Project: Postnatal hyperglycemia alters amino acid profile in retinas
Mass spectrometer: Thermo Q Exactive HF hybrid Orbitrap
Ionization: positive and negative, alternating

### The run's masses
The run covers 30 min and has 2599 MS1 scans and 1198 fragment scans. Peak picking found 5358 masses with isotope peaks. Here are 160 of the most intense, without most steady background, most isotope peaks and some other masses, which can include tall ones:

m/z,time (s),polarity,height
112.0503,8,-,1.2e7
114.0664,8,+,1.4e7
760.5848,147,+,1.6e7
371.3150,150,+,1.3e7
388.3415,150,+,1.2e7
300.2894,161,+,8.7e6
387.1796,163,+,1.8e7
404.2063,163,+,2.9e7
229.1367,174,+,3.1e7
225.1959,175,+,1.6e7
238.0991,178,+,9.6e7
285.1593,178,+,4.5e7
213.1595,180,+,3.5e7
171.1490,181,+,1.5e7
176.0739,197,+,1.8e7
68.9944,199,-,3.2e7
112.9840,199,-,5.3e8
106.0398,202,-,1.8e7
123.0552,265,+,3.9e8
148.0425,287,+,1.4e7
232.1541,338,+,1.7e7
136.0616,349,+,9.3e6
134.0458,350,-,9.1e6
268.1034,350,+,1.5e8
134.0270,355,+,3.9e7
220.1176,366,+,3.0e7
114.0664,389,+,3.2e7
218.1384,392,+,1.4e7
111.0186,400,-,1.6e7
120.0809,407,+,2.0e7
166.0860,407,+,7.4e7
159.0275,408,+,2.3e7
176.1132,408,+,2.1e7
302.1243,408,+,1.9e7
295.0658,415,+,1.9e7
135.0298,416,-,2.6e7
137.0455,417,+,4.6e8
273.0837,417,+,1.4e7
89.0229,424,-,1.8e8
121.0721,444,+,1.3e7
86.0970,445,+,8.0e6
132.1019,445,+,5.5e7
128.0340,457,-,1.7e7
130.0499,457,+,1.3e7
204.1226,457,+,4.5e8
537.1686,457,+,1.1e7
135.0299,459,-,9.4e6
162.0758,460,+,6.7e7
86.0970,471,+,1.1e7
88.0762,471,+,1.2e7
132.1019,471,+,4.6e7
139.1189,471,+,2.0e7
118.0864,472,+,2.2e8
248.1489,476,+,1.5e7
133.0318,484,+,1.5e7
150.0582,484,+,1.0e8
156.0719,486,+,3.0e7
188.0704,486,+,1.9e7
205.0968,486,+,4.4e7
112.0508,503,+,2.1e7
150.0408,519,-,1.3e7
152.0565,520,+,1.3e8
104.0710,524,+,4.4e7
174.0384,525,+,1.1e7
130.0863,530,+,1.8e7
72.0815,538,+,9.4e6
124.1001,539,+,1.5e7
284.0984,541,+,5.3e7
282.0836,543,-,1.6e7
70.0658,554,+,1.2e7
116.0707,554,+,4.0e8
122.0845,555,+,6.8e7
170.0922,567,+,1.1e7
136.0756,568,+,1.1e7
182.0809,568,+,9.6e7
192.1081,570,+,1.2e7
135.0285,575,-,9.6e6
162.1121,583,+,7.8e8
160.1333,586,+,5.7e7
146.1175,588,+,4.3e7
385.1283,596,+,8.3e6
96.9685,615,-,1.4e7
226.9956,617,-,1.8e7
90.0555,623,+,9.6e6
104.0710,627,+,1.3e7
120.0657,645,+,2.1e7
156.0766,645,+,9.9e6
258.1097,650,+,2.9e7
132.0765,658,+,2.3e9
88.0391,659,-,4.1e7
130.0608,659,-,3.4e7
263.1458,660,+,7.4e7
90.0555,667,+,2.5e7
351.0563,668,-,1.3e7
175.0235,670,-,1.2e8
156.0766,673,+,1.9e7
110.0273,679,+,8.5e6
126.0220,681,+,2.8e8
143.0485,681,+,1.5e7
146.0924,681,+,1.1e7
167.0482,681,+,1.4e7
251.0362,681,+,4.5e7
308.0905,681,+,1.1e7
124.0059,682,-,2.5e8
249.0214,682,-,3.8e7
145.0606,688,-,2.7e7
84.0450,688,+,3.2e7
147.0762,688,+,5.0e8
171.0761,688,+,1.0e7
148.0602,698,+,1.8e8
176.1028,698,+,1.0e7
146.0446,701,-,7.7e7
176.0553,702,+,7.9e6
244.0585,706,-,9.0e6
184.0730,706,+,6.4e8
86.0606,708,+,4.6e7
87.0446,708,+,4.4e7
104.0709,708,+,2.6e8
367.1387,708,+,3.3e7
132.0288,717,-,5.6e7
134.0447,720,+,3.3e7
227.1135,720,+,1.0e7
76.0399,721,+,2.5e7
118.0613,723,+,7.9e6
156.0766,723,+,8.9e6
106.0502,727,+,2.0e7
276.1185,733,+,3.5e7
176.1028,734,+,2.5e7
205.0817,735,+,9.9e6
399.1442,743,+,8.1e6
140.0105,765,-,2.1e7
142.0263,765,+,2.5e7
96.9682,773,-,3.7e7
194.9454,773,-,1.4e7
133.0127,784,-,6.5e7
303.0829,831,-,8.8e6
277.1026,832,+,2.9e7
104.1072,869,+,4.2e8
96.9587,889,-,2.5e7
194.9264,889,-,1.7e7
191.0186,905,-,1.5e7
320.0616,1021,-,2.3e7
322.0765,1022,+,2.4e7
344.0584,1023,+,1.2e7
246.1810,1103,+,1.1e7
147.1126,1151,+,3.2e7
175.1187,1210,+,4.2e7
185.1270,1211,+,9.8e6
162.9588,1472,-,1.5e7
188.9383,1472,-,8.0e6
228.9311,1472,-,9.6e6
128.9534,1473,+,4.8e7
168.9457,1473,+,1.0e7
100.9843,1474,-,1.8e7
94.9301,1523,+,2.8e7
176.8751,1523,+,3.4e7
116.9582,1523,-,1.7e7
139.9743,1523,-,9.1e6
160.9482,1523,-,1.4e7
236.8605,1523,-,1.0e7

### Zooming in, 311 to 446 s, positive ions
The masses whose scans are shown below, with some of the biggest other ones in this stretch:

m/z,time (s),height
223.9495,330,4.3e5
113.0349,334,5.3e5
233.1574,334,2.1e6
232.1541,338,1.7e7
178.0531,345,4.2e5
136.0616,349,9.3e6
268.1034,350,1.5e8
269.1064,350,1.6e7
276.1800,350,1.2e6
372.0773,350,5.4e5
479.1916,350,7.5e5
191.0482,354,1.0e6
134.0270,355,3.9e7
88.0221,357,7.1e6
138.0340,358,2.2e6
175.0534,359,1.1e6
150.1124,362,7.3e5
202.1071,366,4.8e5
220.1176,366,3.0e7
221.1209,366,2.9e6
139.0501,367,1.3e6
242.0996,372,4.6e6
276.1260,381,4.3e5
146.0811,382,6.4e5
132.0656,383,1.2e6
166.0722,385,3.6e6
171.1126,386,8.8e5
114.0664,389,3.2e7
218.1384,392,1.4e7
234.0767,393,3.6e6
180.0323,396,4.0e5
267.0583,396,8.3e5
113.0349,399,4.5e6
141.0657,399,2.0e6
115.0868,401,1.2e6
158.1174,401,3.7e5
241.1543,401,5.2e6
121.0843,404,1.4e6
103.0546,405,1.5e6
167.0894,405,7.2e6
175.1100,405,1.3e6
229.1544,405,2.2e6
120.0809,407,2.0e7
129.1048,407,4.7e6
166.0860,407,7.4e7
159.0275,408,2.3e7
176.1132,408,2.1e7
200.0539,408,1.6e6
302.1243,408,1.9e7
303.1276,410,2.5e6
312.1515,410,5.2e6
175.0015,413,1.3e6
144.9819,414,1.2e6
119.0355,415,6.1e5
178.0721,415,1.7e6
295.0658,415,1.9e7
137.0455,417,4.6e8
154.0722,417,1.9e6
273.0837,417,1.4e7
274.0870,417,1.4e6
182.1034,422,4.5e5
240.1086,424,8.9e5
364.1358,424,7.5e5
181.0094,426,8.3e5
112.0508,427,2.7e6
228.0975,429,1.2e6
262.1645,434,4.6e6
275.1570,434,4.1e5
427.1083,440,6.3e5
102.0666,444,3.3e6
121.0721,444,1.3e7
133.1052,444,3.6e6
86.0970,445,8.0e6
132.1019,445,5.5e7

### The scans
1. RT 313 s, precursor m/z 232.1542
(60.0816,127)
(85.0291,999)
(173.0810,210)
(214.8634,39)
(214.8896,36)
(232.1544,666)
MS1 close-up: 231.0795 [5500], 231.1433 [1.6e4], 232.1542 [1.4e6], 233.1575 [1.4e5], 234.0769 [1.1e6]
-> The ion is C11H22NO4+. Likely class: Fatty Acyls.
Peaks: 60.0816 = C3H10N+; 85.0291 = C4H5O2+; 173.0810 = C8H13O4+; 232.1544 = C11H22NO4+ precursor

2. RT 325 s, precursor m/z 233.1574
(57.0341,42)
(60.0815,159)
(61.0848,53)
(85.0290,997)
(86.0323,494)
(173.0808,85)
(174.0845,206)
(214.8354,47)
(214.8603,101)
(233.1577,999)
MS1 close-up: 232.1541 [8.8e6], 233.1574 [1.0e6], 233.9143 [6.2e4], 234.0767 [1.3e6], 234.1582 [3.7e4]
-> The ion is C11H22NO4+. Likely class: Fatty Acyls. What was isolated is the M+1 isotope of that ion.

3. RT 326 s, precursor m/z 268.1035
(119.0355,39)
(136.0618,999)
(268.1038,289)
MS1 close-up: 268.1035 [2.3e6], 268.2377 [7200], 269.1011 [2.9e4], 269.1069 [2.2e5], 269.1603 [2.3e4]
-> [M+H]+ of C10H13N5O4; probably Adenosine, Nc1ncnc2c1ncn2C1OC(CO)C(O)C1O or a near isomer.
Candidates for C10H13N5O4 [M+H]+, with the chance of each: Adenosine, Nc1ncnc2c1ncn2C1OC(CO)C(O)C1O, p=0.45; none of these, p=0.55
Peaks: 136.0618 = C5H6N5+; 268.1038 = C10H14N5O4+ precursor

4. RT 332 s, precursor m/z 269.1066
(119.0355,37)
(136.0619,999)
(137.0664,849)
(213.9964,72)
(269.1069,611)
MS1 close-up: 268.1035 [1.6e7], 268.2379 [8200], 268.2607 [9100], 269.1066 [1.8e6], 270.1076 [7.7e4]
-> The ion is C10H14N5O4+. Likely class: Purine nucleosides. What was isolated is the M+1 isotope of that ion.

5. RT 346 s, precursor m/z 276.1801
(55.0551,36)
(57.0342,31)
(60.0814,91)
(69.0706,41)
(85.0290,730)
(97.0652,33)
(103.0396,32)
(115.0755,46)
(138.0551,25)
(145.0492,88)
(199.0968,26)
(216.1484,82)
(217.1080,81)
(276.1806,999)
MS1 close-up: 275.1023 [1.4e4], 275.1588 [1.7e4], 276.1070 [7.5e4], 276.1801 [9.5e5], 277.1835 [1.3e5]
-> Fragments are those of a acylcarnitine. Mass fits CAR 6:0;O, C13H25NO5, as [M+H]+.
Peaks: 55.0551 = C4H7+; 57.0342 = C3H5O+; 60.0814 = C3H10N+; 69.0706 = C5H9+; 85.0290 = C4H5O2+; 97.0652 = C6H9O+; 103.0396 = C4H7O3+; 115.0755 = C6H11O2+; 145.0492 = C6H9O4+; 217.1080 = C10H17O5+; 276.1806 = C13H26NO5+ precursor

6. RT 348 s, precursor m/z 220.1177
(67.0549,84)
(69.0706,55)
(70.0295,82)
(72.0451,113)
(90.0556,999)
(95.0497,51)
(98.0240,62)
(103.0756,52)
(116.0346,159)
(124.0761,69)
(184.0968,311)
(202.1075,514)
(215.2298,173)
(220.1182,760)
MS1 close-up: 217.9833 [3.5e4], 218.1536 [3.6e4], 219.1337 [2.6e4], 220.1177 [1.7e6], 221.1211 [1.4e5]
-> Neutral formula C9H17NO5 ([M+H]+); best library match pantothenic acid, SMILES CC(C)(CO)C(O)C(=O)NCCC(=O)O. Belongs to Organic oxygen compounds / Organooxygen compounds.
Peaks: 67.0549 = C5H7+; 69.0706 = C5H9+; 70.0295 = C3H4NO+; 72.0451 = C3H6NO+; 90.0556 = C3H8NO2+; 95.0497 = C6H7O+; 98.0240 = C4H4NO2+; 103.0756 = C5H11O2+; 116.0346 = C4H6NO3+; 124.0761 = C7H10NO+; 184.0968 = C9H14NO3+; 202.1075 = C9H16NO4+; 220.1182 = C9H18NO5+ precursor

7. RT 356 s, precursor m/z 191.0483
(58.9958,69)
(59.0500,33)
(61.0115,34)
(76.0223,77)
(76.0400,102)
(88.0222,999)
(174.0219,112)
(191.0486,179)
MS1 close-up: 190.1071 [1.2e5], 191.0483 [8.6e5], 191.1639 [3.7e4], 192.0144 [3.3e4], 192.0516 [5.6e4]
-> C6H11N2O3S+; most likely C6H10N2O3S as [M+H]+. No structure assigned. Likely class: Carboxylic acids and derivatives.
Candidates for C6H10N2O3S [M+H]+, with the chance of each: 2-[[(4R)-1,3-thiazolidine-4-carbonyl]amino]acetic acid, O=C(O)CNC(=O)C1CSCN1 (in silico), p=0.19; none of these, p=0.81
Peaks: 58.9958 = C2H3S+; 76.0223 = C2H6NS+; 76.0400 = C2H6NO2+; 88.0222 = C3H6NS+; 174.0219 = C6H8NO3S+; 191.0486 = C6H11N2O3S+ precursor

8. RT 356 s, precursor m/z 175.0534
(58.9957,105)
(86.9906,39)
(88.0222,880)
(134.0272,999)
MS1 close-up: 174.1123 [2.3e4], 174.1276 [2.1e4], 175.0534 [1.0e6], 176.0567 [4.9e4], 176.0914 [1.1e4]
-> Best ion formula, uncertain: C6H11N2O2S+.
Peaks: 58.9957 = C2H3S+; 88.0222 = C3H6NS+; 134.0272 = C4H8NO2S+

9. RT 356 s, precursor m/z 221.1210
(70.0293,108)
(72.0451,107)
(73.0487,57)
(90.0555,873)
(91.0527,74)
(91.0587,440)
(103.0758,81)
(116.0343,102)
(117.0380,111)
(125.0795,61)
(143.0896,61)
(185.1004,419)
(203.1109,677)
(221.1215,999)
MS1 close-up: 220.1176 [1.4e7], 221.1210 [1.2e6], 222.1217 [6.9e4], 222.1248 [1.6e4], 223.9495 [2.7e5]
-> The ion is C9H18NO5+. What was isolated is the M+1 isotope of that ion.

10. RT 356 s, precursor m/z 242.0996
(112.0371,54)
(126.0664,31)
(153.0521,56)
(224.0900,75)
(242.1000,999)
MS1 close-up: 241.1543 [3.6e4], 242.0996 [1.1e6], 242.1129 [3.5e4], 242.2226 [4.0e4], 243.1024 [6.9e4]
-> [M+Na]+ of C9H17NO5, probably pantothenic acid, CC(C)(CO)C(O)C(=O)NCCC(=O)O.
Candidates for C9H17NO5 [M+Na]+, with the chance of each: pantothenic acid, CC(C)(CO)C(O)C(=O)NCCC(=O)O, p=0.84; none of these, p=0.16
Peaks: 112.0371 = C3H7NNaO2+; 153.0521 = C6H10NaO3+; 224.0900 = C9H15NNaO4+; 242.1000 = C9H17NNaO5+ precursor

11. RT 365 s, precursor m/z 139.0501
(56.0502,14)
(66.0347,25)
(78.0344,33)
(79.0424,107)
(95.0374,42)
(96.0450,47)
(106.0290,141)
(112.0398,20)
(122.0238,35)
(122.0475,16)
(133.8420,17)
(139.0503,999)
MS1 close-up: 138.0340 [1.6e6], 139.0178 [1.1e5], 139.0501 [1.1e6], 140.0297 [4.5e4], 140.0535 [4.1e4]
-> Tentative: Nicotinamide N-oxide (C6H6N2O2, [M+H]+), NC(=O)c1ccc[n+]([O-])c1, or a close isomer. Compound class: Organoheterocyclic compounds > Pyridines and derivatives.
Peaks: 56.0502 = C3H6N+; 66.0347 = C4H4N+; 78.0344 = C5H4N+; 79.0424 = C5H5N+•; 95.0374 = C5H5NO+•; 96.0450 = C5H6NO+; 112.0398 = C5H6NO2+; 122.0238 = C6H4NO2+; 122.0475 = C6H6N2O+•; 139.0503 = C6H7N2O2+ precursor

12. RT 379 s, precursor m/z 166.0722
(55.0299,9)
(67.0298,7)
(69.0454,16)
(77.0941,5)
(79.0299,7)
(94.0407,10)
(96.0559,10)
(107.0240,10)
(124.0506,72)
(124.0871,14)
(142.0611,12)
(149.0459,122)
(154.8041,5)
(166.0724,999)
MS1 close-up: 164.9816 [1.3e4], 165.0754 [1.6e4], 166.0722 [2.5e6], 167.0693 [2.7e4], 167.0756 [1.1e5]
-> Neutral formula C6H7N5O ([M+H]+); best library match 7-MeG, SMILES Cn1cnc2[nH]c(=N)nc(O)c21. Compound class: Organoheterocyclic compounds / Imidazopyrimidines.
Peaks: 55.0299 = C2H3N2+; 67.0298 = C3H3N2+; 69.0454 = C3H5N2+; 79.0299 = C4H3N2+; 94.0407 = C4H4N3+; 96.0559 = C4H6N3+; 107.0240 = C5H3N2O+; 124.0506 = C5H6N3O+; 149.0459 = C6H5N4O+; 166.0724 = C6H8N5O+ precursor

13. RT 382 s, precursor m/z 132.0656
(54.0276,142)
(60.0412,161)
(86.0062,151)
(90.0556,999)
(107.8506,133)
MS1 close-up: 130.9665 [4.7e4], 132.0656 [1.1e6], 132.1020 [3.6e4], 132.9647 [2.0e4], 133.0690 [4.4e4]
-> C5H10NO3+; most likely C5H9NO3 as [M+H]+. No structure assigned. Likely class: Carboxylic acids and derivatives.
Candidates for C5H9NO3 [M+H]+, with the chance of each: N-Acetyl-beta-alanine, CC(=O)NCCC(=O)O, p=0.31; ethyl N-acetylcarbamate, CCOC(=O)NC(C)=O, p=0.05; N-acetylalanine, CC(=O)NC(C)C(=O)O, p=0.04; none of these, p=0.60
Peaks: 90.0556 = C3H8NO2+

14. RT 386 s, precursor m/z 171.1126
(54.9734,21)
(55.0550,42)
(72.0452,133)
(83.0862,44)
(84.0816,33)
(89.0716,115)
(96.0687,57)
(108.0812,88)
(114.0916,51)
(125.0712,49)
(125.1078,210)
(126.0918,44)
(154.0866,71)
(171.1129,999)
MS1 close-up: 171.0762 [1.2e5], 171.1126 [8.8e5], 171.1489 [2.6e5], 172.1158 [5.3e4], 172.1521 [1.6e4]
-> The ion is C8H15N2O2+.
Peaks: 55.0550 = C4H7+; 72.0452 = C3H6NO+; 83.0862 = C6H11+; 84.0816 = C5H10N+; 89.0716 = C3H9N2O+; 108.0812 = C7H10N+; 114.0916 = C6H12NO+; 125.0712 = C6H9N2O+; 125.1078 = C7H13N2+; 126.0918 = C7H12NO+; 154.0866 = C8H12NO2+; 171.1129 = C8H15N2O2+ precursor

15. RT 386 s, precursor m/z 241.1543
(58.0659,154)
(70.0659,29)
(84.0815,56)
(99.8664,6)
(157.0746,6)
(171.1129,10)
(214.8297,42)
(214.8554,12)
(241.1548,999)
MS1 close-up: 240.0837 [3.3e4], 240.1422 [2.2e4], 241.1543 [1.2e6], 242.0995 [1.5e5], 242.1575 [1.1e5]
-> Best ion formula, uncertain: C12H21N2O3+.
Peaks: 58.0659 = C3H8N+; 70.0659 = C4H8N+; 84.0815 = C5H10N+; 171.1129 = C8H15N2O2+; 241.1548 = C12H21N2O3+ precursor

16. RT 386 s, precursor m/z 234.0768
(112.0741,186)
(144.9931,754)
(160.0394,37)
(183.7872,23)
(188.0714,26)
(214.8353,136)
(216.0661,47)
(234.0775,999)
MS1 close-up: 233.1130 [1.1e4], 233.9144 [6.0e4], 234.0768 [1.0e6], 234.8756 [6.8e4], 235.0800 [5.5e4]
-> C7H17NNaO4S+; most likely C7H17NO4S as [M+Na]+. No structure assigned. Likely class: Organic sulfonic acids and derivatives.
Candidates for C7H17NO4S [M+Na]+, with the chance of each: C[N+](C)(CCO)CCCS(=O)(=O)[O-], p=0.32; none of these, p=0.68
Peaks: 112.0741 = C4H11NNaO+; 144.9931 = C3H6NaO3S+; 234.0775 = C7H17NNaO4S+ precursor

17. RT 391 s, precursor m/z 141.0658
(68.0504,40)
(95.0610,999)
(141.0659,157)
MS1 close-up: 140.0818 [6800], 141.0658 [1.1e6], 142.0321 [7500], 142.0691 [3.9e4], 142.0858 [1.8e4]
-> C6H9N2O2+; most likely C6H8N2O2 as [M+H]+. No structure assigned.
Candidates for C6H8N2O2 [M+H]+, with the chance of each: Methylimidazoleacetic acid, Cn1cnc(CC(=O)O)c1, p=0.36; none of these, p=0.64
Peaks: 95.0610 = C5H7N2+; 141.0659 = C6H9N2O2+ precursor

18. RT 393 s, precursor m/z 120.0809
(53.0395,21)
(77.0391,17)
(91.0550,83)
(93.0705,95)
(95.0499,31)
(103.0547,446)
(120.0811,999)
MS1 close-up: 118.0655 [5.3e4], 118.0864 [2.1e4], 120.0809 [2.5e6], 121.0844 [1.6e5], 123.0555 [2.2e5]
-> The ion is C8H10N+.
Peaks: 53.0395 = C4H5+; 91.0550 = C7H7+; 93.0705 = C7H9+; 103.0547 = C8H7+; 120.0811 = C8H10N+ precursor

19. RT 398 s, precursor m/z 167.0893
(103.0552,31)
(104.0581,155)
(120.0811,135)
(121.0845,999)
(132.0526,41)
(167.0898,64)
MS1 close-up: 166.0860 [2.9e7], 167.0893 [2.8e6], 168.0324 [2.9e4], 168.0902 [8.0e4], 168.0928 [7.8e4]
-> Precursor loses CH2O2 to 121.0845.

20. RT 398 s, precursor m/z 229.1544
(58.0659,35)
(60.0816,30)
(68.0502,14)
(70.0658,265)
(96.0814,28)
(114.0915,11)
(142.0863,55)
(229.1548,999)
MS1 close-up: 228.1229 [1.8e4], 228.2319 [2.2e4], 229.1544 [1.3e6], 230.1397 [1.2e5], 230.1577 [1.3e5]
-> The ion is C11H21N2O3+. Likely class: Carboxylic acids and derivatives.
Peaks: 58.0659 = C3H8N+; 60.0816 = C3H10N+; 68.0502 = C4H6N+; 70.0658 = C4H8N+; 96.0814 = C6H10N+; 114.0915 = C6H12NO+; 142.0863 = C7H12NO2+; 229.1548 = C11H21N2O3+ precursor

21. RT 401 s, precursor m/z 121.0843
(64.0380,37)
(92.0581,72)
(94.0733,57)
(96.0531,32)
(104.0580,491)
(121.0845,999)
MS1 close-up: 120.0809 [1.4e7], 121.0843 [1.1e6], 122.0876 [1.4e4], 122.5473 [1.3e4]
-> Precursor loses NH3 to 104.0580, HCN to 94.0733.

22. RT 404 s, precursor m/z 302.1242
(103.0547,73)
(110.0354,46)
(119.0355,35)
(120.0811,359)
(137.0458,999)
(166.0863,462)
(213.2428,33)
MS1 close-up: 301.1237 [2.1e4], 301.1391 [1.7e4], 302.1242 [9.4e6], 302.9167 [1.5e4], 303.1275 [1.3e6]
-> Candidate ion formulas, none certain: C14H16N5O3+, score 0.86. The first would be C14H15N5O3 as [M+H]+. Under C14H16N5O3+: peaks explained: 166.0863 C9H12NO2+, 137.0458 C5H5N4O+, 120.0811 C8H10N+, 110.0354 C4H4N3O+, 103.0547 C8H7+.

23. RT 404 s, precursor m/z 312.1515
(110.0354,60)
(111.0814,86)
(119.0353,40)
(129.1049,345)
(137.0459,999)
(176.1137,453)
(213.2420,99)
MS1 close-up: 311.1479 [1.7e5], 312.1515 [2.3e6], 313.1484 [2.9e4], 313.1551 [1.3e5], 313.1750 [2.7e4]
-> Low-mass fragments fit 110.0354 C4H4N3O+.

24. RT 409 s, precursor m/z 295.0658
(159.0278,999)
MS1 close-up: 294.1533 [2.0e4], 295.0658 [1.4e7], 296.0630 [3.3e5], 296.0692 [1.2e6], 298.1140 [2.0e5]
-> The ion is C10H8N8NaO2+. This ion alone may not settle the call.
Peaks: 159.0278 = C5H4N4NaO+

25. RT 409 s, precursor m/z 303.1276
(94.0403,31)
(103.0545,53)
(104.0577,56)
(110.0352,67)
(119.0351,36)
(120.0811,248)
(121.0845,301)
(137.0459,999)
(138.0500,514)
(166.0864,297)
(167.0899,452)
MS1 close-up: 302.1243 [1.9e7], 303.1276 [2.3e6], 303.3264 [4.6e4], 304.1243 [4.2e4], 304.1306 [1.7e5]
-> Low-mass fragments fit 137.0459 C5H5N4O+, 120.0811 C8H10N+, 110.0352 C4H4N3O+, 103.0545 C8H7+. Possible markers: 120.0811 (phenylalanine immonium).

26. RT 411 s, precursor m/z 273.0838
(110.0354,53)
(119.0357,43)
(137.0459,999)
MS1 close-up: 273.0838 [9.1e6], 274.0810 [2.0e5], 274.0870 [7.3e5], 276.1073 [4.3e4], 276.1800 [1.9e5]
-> The ion is C10H9N8O2+. Likely class: Imidazopyrimidines.
Peaks: 110.0354 = C4H4N3O+; 119.0357 = C5H3N4+; 137.0459 = C5H5N4O+

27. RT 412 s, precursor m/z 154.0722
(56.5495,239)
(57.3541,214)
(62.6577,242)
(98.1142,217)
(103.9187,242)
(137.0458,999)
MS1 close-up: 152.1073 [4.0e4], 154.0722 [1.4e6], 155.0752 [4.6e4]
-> C5H8N5O+; most likely C5H7N5O as [M+H]+. No structure assigned. Some main peaks are unassigned, so the spectrum may be mixed.

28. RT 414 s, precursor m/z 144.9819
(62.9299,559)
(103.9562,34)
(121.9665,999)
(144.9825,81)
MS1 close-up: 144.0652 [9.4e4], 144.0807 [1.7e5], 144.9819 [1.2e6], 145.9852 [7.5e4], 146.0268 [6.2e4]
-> Reads as inorganic or metal-containing ion.

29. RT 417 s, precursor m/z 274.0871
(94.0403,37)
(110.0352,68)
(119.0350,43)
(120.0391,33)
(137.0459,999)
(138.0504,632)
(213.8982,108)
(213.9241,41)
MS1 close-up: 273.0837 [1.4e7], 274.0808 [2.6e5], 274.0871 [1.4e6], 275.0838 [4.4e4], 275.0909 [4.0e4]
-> Best ion formula, uncertain: C10H9N8O2+. What was isolated is the M+1 isotope of that ion.

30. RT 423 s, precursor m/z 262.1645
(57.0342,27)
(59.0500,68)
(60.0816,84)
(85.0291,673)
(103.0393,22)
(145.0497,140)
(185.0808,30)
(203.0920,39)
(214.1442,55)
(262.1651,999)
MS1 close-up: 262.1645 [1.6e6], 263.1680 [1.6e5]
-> acylcarnitine; CAR 5:0;O; C12H23NO5; [M+H]+.
Peaks: 59.0500 = C3H7O+; 60.0816 = C3H10N+; 85.0291 = C4H5O2+; 145.0497 = C6H9O4+; 185.0808 = C9H13O4+; 203.0920 = C9H15O5+; 214.1442 = C11H20NO3+; 262.1651 = C12H24NO5+ precursor

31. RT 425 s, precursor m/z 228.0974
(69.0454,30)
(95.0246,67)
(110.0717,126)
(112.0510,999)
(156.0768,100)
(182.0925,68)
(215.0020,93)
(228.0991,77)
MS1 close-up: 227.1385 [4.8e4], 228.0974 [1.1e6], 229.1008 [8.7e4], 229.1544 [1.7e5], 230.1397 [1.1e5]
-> C9H14N3O4+; most likely C9H13N3O4 as [M+H]+. No structure assigned. Likely class: Pyrimidine nucleosides.
Candidates for C9H13N3O4 [M+H]+, with the chance of each: Deoxycytidine, N=c1ccn(C2CC(O)C(CO)O2)c(O)n1, p=0.38; Nc1ccn(C2COC(CO)CO2)c(=O)n1, p=0.04; none of these, p=0.58
Peaks: 95.0246 = C4H3N2O+; 110.0717 = C5H8N3+; 112.0510 = C4H6N3O+; 156.0768 = C6H10N3O2+; 182.0925 = C8H12N3O2+; 228.0991 = C9H14N3O4+ precursor

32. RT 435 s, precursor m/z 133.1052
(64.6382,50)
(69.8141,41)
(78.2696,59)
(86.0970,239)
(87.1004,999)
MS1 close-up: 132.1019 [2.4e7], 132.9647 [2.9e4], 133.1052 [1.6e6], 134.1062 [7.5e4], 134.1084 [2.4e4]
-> The ion is C6H14NO2+. What was isolated is the M+1 isotope of that ion.

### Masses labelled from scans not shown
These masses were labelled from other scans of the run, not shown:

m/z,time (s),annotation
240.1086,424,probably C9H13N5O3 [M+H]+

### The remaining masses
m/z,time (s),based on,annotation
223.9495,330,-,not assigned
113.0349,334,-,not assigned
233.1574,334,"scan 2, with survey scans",probably an isotope peak of 232.1541
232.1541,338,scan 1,C11H22NO4+
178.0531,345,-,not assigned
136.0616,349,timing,probably an in-source fragment of the molecule that gives 268.1034 (likely Adenosine or an isomer)
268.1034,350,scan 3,"likely Adenosine or an isomer, C10H13N5O4 [M+H]+"
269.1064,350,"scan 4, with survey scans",probably an isotope peak of 268.1034
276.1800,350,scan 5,"CAR 6:0;O, C13H25NO5 [M+H]+"
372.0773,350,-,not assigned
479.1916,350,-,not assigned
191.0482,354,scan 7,probably C6H10N2O3S [M+H]+
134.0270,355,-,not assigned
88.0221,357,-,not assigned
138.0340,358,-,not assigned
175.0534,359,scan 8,tentatively C6H11N2O2S+
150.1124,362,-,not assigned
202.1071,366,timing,probably [M+H-H2O]+ of the molecule that gives 220.1176 (putatively pantothenic acid)
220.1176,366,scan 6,"putatively pantothenic acid, C9H17NO5 [M+H]+"
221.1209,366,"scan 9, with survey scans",probably an isotope peak of 220.1176
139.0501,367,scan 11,"tentatively Nicotinamide N-oxide or an isomer, C6H6N2O2 [M+H]+"
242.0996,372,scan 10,"likely pantothenic acid, C9H17NO5 [M+Na]+"
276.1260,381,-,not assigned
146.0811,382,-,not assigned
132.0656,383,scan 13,probably C5H9NO3 [M+H]+
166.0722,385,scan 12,"putatively 7-MeG, C6H7N5O [M+H]+"
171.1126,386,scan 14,C8H15N2O2+
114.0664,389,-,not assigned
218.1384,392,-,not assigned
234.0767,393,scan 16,probably C7H17NO4S [M+Na]+
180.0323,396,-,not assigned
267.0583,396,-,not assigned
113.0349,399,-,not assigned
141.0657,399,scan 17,probably C6H8N2O2 [M+H]+
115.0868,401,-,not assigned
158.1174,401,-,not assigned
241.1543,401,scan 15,tentatively C12H21N2O3+
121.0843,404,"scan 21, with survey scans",probably an isotope peak of 120.0809
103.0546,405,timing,probably an in-source fragment of the molecule that gives 120.0809 (C8H10N+)
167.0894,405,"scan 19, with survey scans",probably an isotope peak of 166.0860
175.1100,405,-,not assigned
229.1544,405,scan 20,C11H21N2O3+
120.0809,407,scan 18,C8H10N+
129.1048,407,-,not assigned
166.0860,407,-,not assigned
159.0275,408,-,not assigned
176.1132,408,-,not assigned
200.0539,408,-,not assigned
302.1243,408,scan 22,not assigned
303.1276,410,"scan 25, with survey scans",probably an isotope peak of 302.1243
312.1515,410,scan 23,not assigned
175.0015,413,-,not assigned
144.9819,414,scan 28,probably an inorganic or metal-containing ion
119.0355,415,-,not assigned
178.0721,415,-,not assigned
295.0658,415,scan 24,probably C10H8N8NaO2+
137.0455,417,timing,probably [M+H-NH3]+ of the molecule that gives 154.0722 (C5H7N5O)
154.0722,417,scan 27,probably C5H7N5O [M+H]+ (the spectrum may be mixed)
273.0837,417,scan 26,C10H9N8O2+
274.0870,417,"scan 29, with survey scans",probably an isotope peak of 273.0837
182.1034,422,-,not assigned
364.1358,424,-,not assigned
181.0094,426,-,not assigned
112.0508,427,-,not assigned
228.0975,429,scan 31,probably C9H13N3O4 [M+H]+
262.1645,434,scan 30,"CAR 5:0;O, C12H23NO5 [M+H]+"
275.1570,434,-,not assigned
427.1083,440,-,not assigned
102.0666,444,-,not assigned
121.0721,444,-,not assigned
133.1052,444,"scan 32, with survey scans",probably an isotope peak of 132.1019
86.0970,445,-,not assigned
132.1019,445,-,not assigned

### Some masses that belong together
- At 350 s, 2 masses probably come from one molecule, likely Adenosine or an isomer (C10H13N5O4): 268.1034 [M+H]+ and 136.0616 fragment.
- At 366 s, 2 masses probably come from one molecule, putatively pantothenic acid (C9H17NO5): 220.1176 [M+H]+ and 202.1071 [M+H-H2O]+.
- At 417 s, 2 masses probably come from one molecule, C5H7N5O: 154.0722 [M+H]+ and 137.0455 [M+H-NH3]+.